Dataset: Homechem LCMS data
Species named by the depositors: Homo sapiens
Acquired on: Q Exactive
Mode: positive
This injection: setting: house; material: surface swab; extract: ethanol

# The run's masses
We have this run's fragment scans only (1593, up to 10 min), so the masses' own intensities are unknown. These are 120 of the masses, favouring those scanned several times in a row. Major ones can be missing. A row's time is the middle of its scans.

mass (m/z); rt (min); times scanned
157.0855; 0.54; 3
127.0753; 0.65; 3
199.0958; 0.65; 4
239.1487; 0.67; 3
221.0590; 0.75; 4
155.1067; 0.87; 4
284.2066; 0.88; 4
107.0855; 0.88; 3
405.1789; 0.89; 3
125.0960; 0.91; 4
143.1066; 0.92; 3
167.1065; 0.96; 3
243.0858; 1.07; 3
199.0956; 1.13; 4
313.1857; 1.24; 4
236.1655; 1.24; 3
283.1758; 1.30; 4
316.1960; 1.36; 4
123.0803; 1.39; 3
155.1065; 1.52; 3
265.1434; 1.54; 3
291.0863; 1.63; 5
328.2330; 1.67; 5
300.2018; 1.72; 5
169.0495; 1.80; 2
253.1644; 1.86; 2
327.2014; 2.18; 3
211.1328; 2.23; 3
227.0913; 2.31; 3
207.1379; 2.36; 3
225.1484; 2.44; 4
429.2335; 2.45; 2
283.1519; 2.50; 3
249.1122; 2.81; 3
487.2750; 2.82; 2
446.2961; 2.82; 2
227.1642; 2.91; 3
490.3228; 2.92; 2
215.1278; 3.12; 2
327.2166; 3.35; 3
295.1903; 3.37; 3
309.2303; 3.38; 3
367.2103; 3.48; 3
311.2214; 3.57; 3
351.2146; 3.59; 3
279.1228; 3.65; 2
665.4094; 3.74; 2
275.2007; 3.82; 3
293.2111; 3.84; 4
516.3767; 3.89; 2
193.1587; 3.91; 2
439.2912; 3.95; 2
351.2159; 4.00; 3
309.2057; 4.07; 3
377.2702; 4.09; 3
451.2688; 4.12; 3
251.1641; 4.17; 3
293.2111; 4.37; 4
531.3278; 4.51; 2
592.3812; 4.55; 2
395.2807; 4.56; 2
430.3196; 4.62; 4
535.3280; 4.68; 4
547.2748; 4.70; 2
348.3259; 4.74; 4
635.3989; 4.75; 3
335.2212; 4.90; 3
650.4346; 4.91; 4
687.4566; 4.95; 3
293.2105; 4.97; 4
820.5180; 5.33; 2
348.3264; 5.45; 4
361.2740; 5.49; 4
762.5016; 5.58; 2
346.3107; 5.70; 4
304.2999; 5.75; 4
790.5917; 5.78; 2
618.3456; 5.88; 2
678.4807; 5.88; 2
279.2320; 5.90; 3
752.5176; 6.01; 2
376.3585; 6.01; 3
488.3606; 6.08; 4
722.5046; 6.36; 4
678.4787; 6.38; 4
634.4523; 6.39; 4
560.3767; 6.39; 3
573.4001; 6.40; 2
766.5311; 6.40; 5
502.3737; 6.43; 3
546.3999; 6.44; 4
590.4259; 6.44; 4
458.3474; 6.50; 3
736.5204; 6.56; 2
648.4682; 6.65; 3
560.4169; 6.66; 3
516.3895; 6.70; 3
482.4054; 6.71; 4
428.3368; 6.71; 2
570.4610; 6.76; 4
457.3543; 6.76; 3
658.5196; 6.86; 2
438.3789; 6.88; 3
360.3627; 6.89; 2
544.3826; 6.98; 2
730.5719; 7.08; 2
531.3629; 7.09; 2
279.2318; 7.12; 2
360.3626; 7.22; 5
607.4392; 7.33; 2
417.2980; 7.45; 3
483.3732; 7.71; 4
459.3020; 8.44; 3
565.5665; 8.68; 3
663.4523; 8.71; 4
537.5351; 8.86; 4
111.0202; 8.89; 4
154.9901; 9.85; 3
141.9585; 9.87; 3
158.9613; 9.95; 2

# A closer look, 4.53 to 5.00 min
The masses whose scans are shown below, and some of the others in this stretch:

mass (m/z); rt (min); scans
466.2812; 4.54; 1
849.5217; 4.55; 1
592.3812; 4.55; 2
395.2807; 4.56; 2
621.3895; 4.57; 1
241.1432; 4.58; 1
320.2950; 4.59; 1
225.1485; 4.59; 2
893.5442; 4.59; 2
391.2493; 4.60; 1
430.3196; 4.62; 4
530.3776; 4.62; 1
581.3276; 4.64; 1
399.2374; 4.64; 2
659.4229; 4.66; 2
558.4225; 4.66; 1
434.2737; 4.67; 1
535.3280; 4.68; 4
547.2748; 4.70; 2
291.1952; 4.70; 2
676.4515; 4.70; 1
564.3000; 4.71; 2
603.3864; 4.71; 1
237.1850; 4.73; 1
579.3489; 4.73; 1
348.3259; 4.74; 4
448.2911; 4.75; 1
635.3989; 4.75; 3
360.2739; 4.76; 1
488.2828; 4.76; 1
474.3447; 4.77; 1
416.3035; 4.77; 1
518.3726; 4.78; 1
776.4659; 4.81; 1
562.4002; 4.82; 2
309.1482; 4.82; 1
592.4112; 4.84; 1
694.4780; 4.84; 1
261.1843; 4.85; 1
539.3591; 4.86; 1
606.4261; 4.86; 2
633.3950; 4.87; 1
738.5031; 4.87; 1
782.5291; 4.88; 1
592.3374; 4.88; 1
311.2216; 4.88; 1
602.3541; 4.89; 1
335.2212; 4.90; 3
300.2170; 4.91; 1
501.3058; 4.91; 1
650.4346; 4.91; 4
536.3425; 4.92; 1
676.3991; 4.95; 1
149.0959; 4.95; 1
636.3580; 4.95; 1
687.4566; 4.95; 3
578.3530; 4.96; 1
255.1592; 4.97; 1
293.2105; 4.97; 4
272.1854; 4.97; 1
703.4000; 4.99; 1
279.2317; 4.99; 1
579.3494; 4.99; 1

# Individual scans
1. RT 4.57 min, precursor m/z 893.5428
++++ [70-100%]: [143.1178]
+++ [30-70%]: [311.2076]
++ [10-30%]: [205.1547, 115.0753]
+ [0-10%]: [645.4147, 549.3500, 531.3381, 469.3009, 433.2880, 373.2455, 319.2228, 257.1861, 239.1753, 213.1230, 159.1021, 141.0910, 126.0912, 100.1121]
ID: By mass alone: 143.1178 C7H15N2O+, 126.0912 C7H12NO+, 115.0753 C6H11O2+, 100.1121 C6H14N+. No formula scored well. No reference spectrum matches.

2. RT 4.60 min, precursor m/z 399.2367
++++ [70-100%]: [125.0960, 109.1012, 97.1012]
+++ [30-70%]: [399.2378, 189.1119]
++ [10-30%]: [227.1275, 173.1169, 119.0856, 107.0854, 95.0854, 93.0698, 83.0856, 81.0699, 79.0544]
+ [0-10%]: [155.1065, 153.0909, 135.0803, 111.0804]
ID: Ion C21H35O7+, likely [M+H]+ of C21H34O7; structure open. Estimated probability 0.73.
Peaks:
79.0544: C6H7+
81.0699: C6H9+
83.0856: C6H11+
93.0698: C7H9+
95.0854: C7H11+
97.1012: C7H13+
107.0854: C8H11+
109.1012: C8H13+
111.0804: C7H11O+
119.0856: C9H11+
125.0960: C8H13O+
135.0803: C9H11O+
153.0909: C9H13O2+
155.1065: C9H15O2+
173.1169: C9H17O3+
189.1119: C9H17O4+
227.1275: C12H19O4+ (loss of C9H16O3)
399.2378: C21H35O7+ (precursor)

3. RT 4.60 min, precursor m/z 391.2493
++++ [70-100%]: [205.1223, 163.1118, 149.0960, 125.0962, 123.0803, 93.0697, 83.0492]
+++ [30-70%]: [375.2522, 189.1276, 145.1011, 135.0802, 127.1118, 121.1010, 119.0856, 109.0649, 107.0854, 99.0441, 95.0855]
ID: Ion formula probably C23H35O5+. This scan alone may not settle the call. Estimated probability 0.66.
Peaks:
83.0492: C5H7O+
93.0697: C7H9+
95.0855: C7H11+
99.0441: C5H7O2+
107.0854: C8H11+
109.0649: C7H9O+
119.0856: C9H11+
121.1010: C9H13+
123.0803: C8H11O+
125.0962: C8H13O+
127.1118: C8H15O+
135.0802: C9H11O+
145.1011: C11H13+
149.0960: C10H13O+
163.1118: C11H15O+
189.1276: C13H17O+
205.1223: C13H17O2+ (loss of C10H18O3)

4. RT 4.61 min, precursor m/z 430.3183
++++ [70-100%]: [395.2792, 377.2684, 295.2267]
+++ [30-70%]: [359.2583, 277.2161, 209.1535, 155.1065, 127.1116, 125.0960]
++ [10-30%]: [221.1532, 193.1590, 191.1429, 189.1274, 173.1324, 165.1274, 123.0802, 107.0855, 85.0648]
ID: By mass alone: 173.1324 C13H17+, 165.1274 C11H17O+, 155.1065 C9H15O2+, 127.1116 C8H15O+, 125.0960 C8H13O+, 123.0802 C8H11O+, 107.0855 C8H11+, 85.0648 C5H9O+. No formula scored well. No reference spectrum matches.

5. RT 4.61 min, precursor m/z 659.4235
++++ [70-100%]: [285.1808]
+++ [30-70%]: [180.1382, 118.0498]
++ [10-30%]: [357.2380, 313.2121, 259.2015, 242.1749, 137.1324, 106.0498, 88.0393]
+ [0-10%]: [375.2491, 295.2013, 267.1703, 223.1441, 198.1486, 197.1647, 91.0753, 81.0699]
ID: By mass alone: 137.1324 C10H17+, 118.0498 C4H8NO3+, 106.0498 C3H8NO3+, 91.0753 C4H11O2+, 88.0393 C3H6NO2+. Tentative formulas, best first: C32H59N4O10+, score 0.45. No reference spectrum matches.

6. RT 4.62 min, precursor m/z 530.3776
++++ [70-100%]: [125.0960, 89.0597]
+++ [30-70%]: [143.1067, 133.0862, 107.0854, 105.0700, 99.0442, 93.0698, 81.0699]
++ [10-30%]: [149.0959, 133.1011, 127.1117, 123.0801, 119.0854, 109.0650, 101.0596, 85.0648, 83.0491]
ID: By mass alone: 149.0959 C10H13O+, 143.1067 C8H15O2+, 133.1011 C10H13+, 133.0862 C6H13O3+, 127.1117 C8H15O+, 125.0960 C8H13O+, 123.0801 C8H11O+, 119.0854 C9H11+, 109.0650 C7H9O+, 107.0854 C8H11+, 105.0700 C8H9+, 101.0596 C5H9O2+, 99.0442 C5H7O2+, 93.0698 C7H9+, 89.0597 C4H9O2+, 85.0648 C5H9O+, 83.0491 C5H7O+, 81.0699 C6H9+. No formula scored well. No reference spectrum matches.

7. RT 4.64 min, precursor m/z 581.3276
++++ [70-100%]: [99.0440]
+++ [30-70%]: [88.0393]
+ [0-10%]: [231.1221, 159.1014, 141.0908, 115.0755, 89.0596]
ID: Composition C26H49N2O12+; not identified further. Another ion of the same compound would help confirm this. Estimated probability 0.91.
Peaks:
88.0393: C3H6NO2+
99.0440: C5H7O2+
115.0755: C6H11O2+
159.1014: C8H15O3+
231.1221: C11H19O5+

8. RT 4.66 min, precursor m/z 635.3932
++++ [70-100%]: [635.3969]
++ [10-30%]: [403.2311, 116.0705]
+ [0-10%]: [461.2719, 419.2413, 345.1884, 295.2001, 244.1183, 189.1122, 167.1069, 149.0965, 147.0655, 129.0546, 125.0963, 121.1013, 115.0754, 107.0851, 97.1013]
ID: By mass alone: 167.1069 C10H15O2+, 149.0965 C10H13O+, 147.0655 C6H11O4+, 129.0546 C6H9O3+, 125.0963 C8H13O+, 121.1013 C9H13+, 116.0705 C5H10NO2+, 115.0754 C6H11O2+, 107.0851 C8H11+, 97.1013 C7H13+. No formula scored well. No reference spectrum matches.

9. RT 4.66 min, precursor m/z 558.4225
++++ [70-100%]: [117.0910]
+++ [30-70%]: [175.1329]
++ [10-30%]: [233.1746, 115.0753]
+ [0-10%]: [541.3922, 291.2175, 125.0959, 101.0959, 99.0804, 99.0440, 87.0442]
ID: Tentatively PPG (9), CC(O)COC(C)COC(C)COC(C)COC(C)COC(C)COC(C)COC(C)COC(C)CO (C27H56O10, [M+NH4]+). Estimated probability 0.65.
Peaks:
87.0442: C4H7O2+
99.0804: C6H11O+
101.0959: C6H13O+
115.0753: C6H11O2+
117.0910: C6H13O2+
175.1329: C9H19O3+
233.1746: C12H25O4+
291.2175: C15H31O5+
Chance of each structure for C27H56O10 [M+NH4]+:
65% PPG (9), CC(O)COC(C)COC(C)COC(C)COC(C)COC(C)COC(C)COC(C)COC(C)CO
35% none of these

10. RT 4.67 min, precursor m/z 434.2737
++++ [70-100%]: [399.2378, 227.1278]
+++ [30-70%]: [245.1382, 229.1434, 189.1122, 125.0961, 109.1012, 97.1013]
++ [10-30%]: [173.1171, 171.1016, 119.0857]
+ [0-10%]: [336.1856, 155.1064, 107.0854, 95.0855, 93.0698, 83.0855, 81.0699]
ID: Ion C21H40NO8+, likely [M+NH4]+ of C21H36O8; structure open. Estimated probability 0.97.
Peaks:
81.0699: C6H9+
83.0855: C6H11+
93.0698: C7H9+
95.0855: C7H11+
97.1013: C7H13+
107.0854: C8H11+
109.1012: C8H13+
119.0857: C9H11+
125.0961: C8H13O+
155.1064: C9H15O2+
171.1016: C9H15O3+
173.1171: C9H17O3+
189.1122: C9H17O4+
227.1278: C12H19O4+
229.1434: C12H21O4+
245.1382: C12H21O5+ (loss of C9H19NO3)
399.2378: C21H35O7+ (loss of H2O + NH3)

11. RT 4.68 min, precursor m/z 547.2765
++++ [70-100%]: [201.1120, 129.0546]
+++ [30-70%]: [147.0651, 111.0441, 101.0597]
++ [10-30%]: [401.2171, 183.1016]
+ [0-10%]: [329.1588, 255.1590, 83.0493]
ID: Ion C26H43O12+, likely [M+H]+ of C26H42O12; structure open. Estimated probability 0.86.
Peaks:
83.0493: C5H7O+
101.0597: C5H9O2+
111.0441: C6H7O2+
129.0546: C6H9O3+
147.0651: C6H11O4+
183.1016: C10H15O3+
201.1120: C10H17O4+
329.1588: C16H25O7+
401.2171: C20H33O8+ (loss of C6H10O4)
Chance of each structure for C26H42O12 [M+H]+:
16% O=C(O)CCCCC(=O)OCCCCOC(=O)CCCCC(=O)OCCCCOC(=O)CCCCC(=O)O (in silico)
84% none of these

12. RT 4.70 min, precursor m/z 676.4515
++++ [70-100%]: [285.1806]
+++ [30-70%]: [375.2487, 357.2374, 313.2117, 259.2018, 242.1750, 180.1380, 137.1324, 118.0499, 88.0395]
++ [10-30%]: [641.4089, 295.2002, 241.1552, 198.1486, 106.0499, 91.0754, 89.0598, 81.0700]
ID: Tentative formulas, best first: C35H63N3NaO8+, score 0.57. Top candidate: [M+Na]+ of C35H63N3O8. Assuming C35H63N3NaO8+: assigned product ions: 375.2487 C18H35N2O6+, 357.2374 C18H33N2O5+, 313.2117 C16H29N2O4+, 285.1806 C14H25N2O4+, 259.2018 C13H27N2O3+, 242.1750 C13H24NO3+, 241.1552 C12H21N2O3+, 198.1486 C11H20NO2+, 180.1380 C11H18NO+, 137.1324 C10H17+, 118.0499 C4H8NO3+, 106.0499 C3H8NO3+, 91.0754 C4H11O2+, 88.0395 C3H6NO2+, 81.0700 C6H9+. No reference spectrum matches.

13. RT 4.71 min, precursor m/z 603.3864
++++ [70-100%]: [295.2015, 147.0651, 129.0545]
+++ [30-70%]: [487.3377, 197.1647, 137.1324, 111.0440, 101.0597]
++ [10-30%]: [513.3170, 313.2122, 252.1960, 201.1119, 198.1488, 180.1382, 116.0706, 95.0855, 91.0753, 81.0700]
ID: Ion formula probably C30H55N2O10+. Another ion of the same compound would help confirm this. Estimated probability 0.51.
Peaks:
81.0700: C6H9+
91.0753: C4H11O2+
95.0855: C7H11+
101.0597: C5H9O2+
111.0440: C6H7O2+
116.0706: C5H10NO2+
129.0545: C6H9O3+
137.1324: C10H17+
147.0651: C6H11O4+
180.1382: C11H18NO+
197.1647: C11H21N2O+
198.1488: C11H20NO2+
201.1119: C10H17O4+
252.1960: C15H26NO2+
295.2015: C16H27N2O3+
313.2122: C16H29N2O4+
487.3377: C25H47N2O7+ (loss of C5H8O3)
513.3170: C26H45N2O8+ (loss of C4H10O2)

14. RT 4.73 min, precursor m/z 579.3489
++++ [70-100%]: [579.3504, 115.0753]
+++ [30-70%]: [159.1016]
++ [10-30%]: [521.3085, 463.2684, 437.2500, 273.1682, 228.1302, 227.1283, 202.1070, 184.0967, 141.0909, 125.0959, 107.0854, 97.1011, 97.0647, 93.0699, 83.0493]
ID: By mass alone: 159.1016 C8H15O3+, 141.0909 C8H13O2+, 125.0959 C8H13O+, 115.0753 C6H11O2+, 107.0854 C8H11+, 97.1011 C7H13+, 97.0647 C6H9O+, 93.0699 C7H9+, 83.0493 C5H7O+. No formula scored well. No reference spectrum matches.

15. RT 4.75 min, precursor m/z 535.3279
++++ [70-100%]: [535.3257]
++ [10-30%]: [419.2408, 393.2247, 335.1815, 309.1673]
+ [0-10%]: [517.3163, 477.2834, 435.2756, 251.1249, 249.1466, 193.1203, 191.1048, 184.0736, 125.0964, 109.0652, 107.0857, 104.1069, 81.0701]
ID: Losses from the precursor: H2O to 517.3163. By mass alone: 125.0964 C8H13O+, 109.0652 C7H9O+, 107.0857 C8H11+, 104.1069 C5H14NO+, 81.0701 C6H9+. No formula scored well. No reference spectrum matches.

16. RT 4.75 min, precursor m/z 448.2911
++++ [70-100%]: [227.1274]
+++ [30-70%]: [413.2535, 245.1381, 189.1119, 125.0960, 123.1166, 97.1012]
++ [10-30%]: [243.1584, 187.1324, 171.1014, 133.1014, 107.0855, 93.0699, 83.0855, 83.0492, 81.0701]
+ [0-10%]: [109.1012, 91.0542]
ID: Ion formula probably C22H42NO8+.
Peaks:
81.0701: C6H9+
83.0492: C5H7O+
83.0855: C6H11+
91.0542: C7H7+
93.0699: C7H9+
97.1012: C7H13+
107.0855: C8H11+
109.1012: C8H13+
123.1166: C9H15+
125.0960: C8H13O+
133.1014: C10H13+
171.1014: C9H15O3+
187.1324: C10H19O3+
189.1119: C9H17O4+
227.1274: C12H19O4+
243.1584: C13H23O4+
245.1381: C12H21O5+
413.2535: C22H37O7+ (loss of H2O + NH3)

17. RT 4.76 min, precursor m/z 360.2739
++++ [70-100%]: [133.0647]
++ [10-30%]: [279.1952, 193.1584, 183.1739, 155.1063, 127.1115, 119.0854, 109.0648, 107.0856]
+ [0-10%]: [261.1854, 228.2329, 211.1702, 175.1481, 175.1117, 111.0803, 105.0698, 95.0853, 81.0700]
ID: Ion formula probably C19H38NO5+. Another ion of the same compound would help confirm this. Estimated probability 0.60.
Peaks:
81.0700: C6H9+
95.0853: C7H11+
105.0698: C8H9+
107.0856: C8H11+
109.0648: C7H9O+
111.0803: C7H11O+
119.0854: C9H11+
127.1115: C8H15O+
133.0647: C9H9O+
155.1063: C9H15O2+
175.1117: C12H15O+
175.1481: C13H19+
183.1739: C12H23O+ (loss of C7H15NO4)
193.1584: C13H21O+
211.1702: C13H23O2+ (loss of C6H15NO3)
228.2329: C14H30NO+ (loss of C5H8O4)
261.1854: C17H25O2+
279.1952: C17H27O3+

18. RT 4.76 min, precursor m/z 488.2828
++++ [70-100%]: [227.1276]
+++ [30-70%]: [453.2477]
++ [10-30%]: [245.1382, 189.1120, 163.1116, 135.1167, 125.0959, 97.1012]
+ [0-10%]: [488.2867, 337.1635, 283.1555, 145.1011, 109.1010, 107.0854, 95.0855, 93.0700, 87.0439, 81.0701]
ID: By mass alone: 163.1116 C11H15O+, 145.1011 C11H13+, 135.1167 C10H15+, 125.0959 C8H13O+, 109.1010 C8H13+, 107.0854 C8H11+, 97.1012 C7H13+, 95.0855 C7H11+, 93.0700 C7H9+, 87.0439 C4H7O2+. No formula scored well. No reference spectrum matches.

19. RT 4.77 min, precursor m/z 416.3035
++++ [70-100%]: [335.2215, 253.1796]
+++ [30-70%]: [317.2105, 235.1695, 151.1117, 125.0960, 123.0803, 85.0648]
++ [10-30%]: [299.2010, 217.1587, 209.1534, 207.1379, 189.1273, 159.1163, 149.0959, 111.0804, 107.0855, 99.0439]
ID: By mass alone: 159.1163 C12H15+, 151.1117 C10H15O+, 149.0959 C10H13O+, 125.0960 C8H13O+, 123.0803 C8H11O+, 111.0804 C7H11O+, 107.0855 C8H11+, 99.0439 C5H7O2+, 85.0648 C5H9O+. No formula scored well. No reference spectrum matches.

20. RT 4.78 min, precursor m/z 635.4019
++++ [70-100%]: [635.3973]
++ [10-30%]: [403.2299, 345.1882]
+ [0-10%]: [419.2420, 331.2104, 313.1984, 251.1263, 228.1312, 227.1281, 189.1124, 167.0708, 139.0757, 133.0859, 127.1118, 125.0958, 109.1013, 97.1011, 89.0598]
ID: By mass alone: 167.0708 C9H11O3+, 139.0757 C8H11O2+, 133.0859 C6H13O3+, 127.1118 C8H15O+, 125.0958 C8H13O+, 109.1013 C8H13+, 97.1011 C7H13+, 89.0598 C4H9O2+. No formula scored well. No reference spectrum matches.

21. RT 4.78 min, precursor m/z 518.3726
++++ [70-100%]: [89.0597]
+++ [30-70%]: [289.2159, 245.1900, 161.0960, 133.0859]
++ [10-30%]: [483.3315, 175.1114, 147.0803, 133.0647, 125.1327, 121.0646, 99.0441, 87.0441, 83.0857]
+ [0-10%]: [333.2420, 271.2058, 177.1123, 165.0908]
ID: By mass alone: 133.0859 C6H13O3+, 125.1327 C9H17+, 121.0646 C8H9O+, 99.0441 C5H7O2+, 89.0597 C4H9O2+, 87.0441 C4H7O2+, 83.0857 C6H11+. No formula scored well. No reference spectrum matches.

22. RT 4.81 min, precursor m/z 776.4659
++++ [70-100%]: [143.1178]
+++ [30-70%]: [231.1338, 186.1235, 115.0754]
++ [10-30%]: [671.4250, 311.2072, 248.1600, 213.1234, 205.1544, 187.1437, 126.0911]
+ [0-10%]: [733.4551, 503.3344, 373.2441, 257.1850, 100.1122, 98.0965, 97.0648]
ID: By mass alone: 143.1178 C7H15N2O+, 126.0911 C7H12NO+, 115.0754 C6H11O2+, 100.1122 C6H14N+, 98.0965 C6H12N+, 97.0648 C6H9O+. No formula scored well. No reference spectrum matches.

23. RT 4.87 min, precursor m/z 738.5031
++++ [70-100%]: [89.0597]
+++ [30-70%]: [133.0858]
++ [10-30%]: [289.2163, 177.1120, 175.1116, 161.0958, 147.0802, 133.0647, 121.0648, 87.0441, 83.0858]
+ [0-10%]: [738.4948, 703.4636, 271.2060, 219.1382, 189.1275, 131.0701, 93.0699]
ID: By mass alone: 133.0858 C6H13O3+, 131.0701 C6H11O3+, 121.0648 C8H9O+, 93.0699 C7H9+, 89.0597 C4H9O2+, 87.0441 C4H7O2+, 83.0858 C6H11+. No formula scored well. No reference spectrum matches.

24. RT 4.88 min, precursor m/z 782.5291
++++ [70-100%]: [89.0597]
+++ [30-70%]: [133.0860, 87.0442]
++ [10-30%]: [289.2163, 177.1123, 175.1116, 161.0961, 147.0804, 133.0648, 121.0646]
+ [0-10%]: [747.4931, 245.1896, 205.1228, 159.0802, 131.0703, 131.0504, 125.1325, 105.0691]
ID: By mass alone: 133.0860 C6H13O3+, 131.0703 C6H11O3+, 125.1325 C9H17+, 121.0646 C8H9O+, 89.0597 C4H9O2+, 87.0442 C4H7O2+. No formula scored well. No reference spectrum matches.

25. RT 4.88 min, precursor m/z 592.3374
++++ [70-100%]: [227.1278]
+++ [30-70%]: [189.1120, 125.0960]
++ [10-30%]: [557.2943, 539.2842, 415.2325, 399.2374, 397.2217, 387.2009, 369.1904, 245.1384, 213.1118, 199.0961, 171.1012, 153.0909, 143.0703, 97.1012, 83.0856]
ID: Ion formula probably C34H46N3O6+. Another ion of the same compound would help confirm this. Estimated probability 0.53.
Peaks:
83.0856: C6H11+
97.1012: C7H13+
125.0960: C8H13O+
143.0703: C7H11O3+
153.0909: C9H13O2+
171.1012: C9H15O3+
189.1120: C9H17O4+
199.0961: C10H15O4+
213.1118: C11H17O4+
227.1278: C12H19O4+
245.1384: C12H21O5+
369.1904: C17H27N3O6+•
397.2217: C19H31N3O6+•
399.2374: C19H33N3O6+•

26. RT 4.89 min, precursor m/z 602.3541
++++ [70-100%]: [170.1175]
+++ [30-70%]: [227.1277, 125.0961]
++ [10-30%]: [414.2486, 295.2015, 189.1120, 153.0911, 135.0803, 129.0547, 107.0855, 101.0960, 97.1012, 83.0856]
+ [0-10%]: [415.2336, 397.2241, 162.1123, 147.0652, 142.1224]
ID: Ion formula probably C30H52NO11+. Estimated probability 0.67.
Peaks:
83.0856: C6H11+
97.1012: C7H13+
101.0960: C6H13O+
107.0855: C8H11+
125.0961: C8H13O+
129.0547: C6H9O3+
135.0803: C9H11O+
142.1224: C8H16NO+
147.0652: C6H11O4+
153.0911: C9H13O2+
162.1123: C7H16NO3+
170.1175: C9H16NO2+
189.1120: C9H17O4+
227.1277: C12H19O4+
414.2486: C21H36NO7+ (loss of C9H16O4)
415.2336: C21H35O8+ (loss of C9H17NO3)

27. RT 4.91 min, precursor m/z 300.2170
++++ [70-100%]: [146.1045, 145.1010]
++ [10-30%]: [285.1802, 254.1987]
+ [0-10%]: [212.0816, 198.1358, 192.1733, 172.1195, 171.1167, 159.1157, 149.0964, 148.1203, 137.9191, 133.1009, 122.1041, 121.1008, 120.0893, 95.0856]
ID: Ion formula probably C16H30NO4+. Another ion of the same compound would help confirm this.

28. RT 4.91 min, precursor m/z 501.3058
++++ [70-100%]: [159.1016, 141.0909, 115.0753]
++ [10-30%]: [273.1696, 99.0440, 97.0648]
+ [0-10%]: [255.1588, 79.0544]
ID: The ion is best explained as C26H45O9+.
Peaks:
79.0544: C6H7+
97.0648: C6H9O+
99.0440: C5H7O2+
115.0753: C6H11O2+
141.0909: C8H13O2+
159.1016: C8H15O3+
255.1588: C14H23O4+
273.1696: C14H25O5+

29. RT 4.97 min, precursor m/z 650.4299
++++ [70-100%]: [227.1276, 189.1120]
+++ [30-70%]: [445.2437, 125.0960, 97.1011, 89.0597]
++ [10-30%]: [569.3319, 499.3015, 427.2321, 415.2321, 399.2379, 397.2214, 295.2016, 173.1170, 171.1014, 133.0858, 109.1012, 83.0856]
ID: By mass alone: 173.1170 C9H17O3+, 171.1014 C9H15O3+, 133.0858 C6H13O3+, 125.0960 C8H13O+, 109.1012 C8H13+, 97.1011 C7H13+, 89.0597 C4H9O2+, 83.0856 C6H11+. No formula scored well. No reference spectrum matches.

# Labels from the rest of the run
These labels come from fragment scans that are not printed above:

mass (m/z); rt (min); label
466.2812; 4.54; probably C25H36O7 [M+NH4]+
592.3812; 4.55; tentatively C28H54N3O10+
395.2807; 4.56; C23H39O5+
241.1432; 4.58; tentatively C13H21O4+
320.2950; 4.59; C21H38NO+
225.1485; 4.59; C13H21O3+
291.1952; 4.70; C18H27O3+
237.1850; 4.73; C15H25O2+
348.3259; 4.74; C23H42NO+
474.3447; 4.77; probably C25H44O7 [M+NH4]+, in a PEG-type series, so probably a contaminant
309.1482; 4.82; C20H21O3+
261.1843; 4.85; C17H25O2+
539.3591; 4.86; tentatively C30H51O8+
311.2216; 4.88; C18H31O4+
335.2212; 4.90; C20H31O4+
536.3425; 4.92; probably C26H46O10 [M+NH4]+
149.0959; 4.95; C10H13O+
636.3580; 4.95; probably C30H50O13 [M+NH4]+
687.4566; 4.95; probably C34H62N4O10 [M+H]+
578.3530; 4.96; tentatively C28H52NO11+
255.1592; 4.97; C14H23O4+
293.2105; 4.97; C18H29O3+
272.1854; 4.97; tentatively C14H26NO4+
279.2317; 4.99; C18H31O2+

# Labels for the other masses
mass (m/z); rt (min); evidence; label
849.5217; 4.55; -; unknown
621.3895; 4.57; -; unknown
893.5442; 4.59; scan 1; unknown
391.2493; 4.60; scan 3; tentatively C23H35O5+
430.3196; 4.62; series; probably an ethoxylated polymer, one of a series with steps of C2H4O
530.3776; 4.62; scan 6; unknown
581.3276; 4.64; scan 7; probably C26H49N2O12+
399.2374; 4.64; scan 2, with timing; probably [M+H-H2O]+ of the molecule that gives 434.2737 (C21H36O8)
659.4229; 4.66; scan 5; unknown
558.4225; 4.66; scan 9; tentatively PPG (9), C27H56O10 [M+NH4]+, usually a lab contaminant
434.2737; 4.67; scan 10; probably C21H36O8 [M+NH4]+
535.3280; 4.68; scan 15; unknown
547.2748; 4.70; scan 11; probably C26H42O12 [M+H]+
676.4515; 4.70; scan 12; unknown
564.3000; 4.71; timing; probably [M+NH4]+ of the molecule that gives 547.2748 (C26H42O12)
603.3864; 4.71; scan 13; tentatively C30H55N2O10+
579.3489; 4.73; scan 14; unknown
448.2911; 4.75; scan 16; tentatively C22H42NO8+
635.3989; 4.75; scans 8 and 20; unknown
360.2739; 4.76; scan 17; tentatively C19H38NO5+
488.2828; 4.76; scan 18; unknown
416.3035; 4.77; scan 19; unknown
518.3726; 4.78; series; probably an ethoxylated polymer, one of a series with steps of C2H4O
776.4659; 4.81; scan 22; unknown
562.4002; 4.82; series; probably an ethoxylated polymer, one of a series with steps of C2H4O
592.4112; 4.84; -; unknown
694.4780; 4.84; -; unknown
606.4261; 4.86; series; probably an ethoxylated polymer, one of a series with steps of C2H4O
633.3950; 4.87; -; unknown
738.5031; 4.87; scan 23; unknown
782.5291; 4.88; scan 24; unknown
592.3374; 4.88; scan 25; tentatively C34H46N3O6+
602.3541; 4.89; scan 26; tentatively C30H52NO11+
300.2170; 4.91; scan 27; tentatively C16H30NO4+
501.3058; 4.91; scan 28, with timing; probably [M+H-H2O]+ of the molecule that gives 536.3425 (C26H46O10)
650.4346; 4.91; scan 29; unknown
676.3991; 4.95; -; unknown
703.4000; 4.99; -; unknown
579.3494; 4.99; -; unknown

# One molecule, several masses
- At 4.67 min, 2 masses probably come from one molecule, C21H36O8: 434.2737 [M+NH4]+ and 399.2374 [M+H-H2O]+.
- At 4.70 min, 2 masses probably come from one molecule, C26H42O12: 547.2748 [M+H]+ and 564.3000 [M+NH4]+.
- At 4.92 min, 2 masses probably come from one molecule, C26H46O10: 536.3425 [M+NH4]+ and 501.3058 [M+H-H2O]+.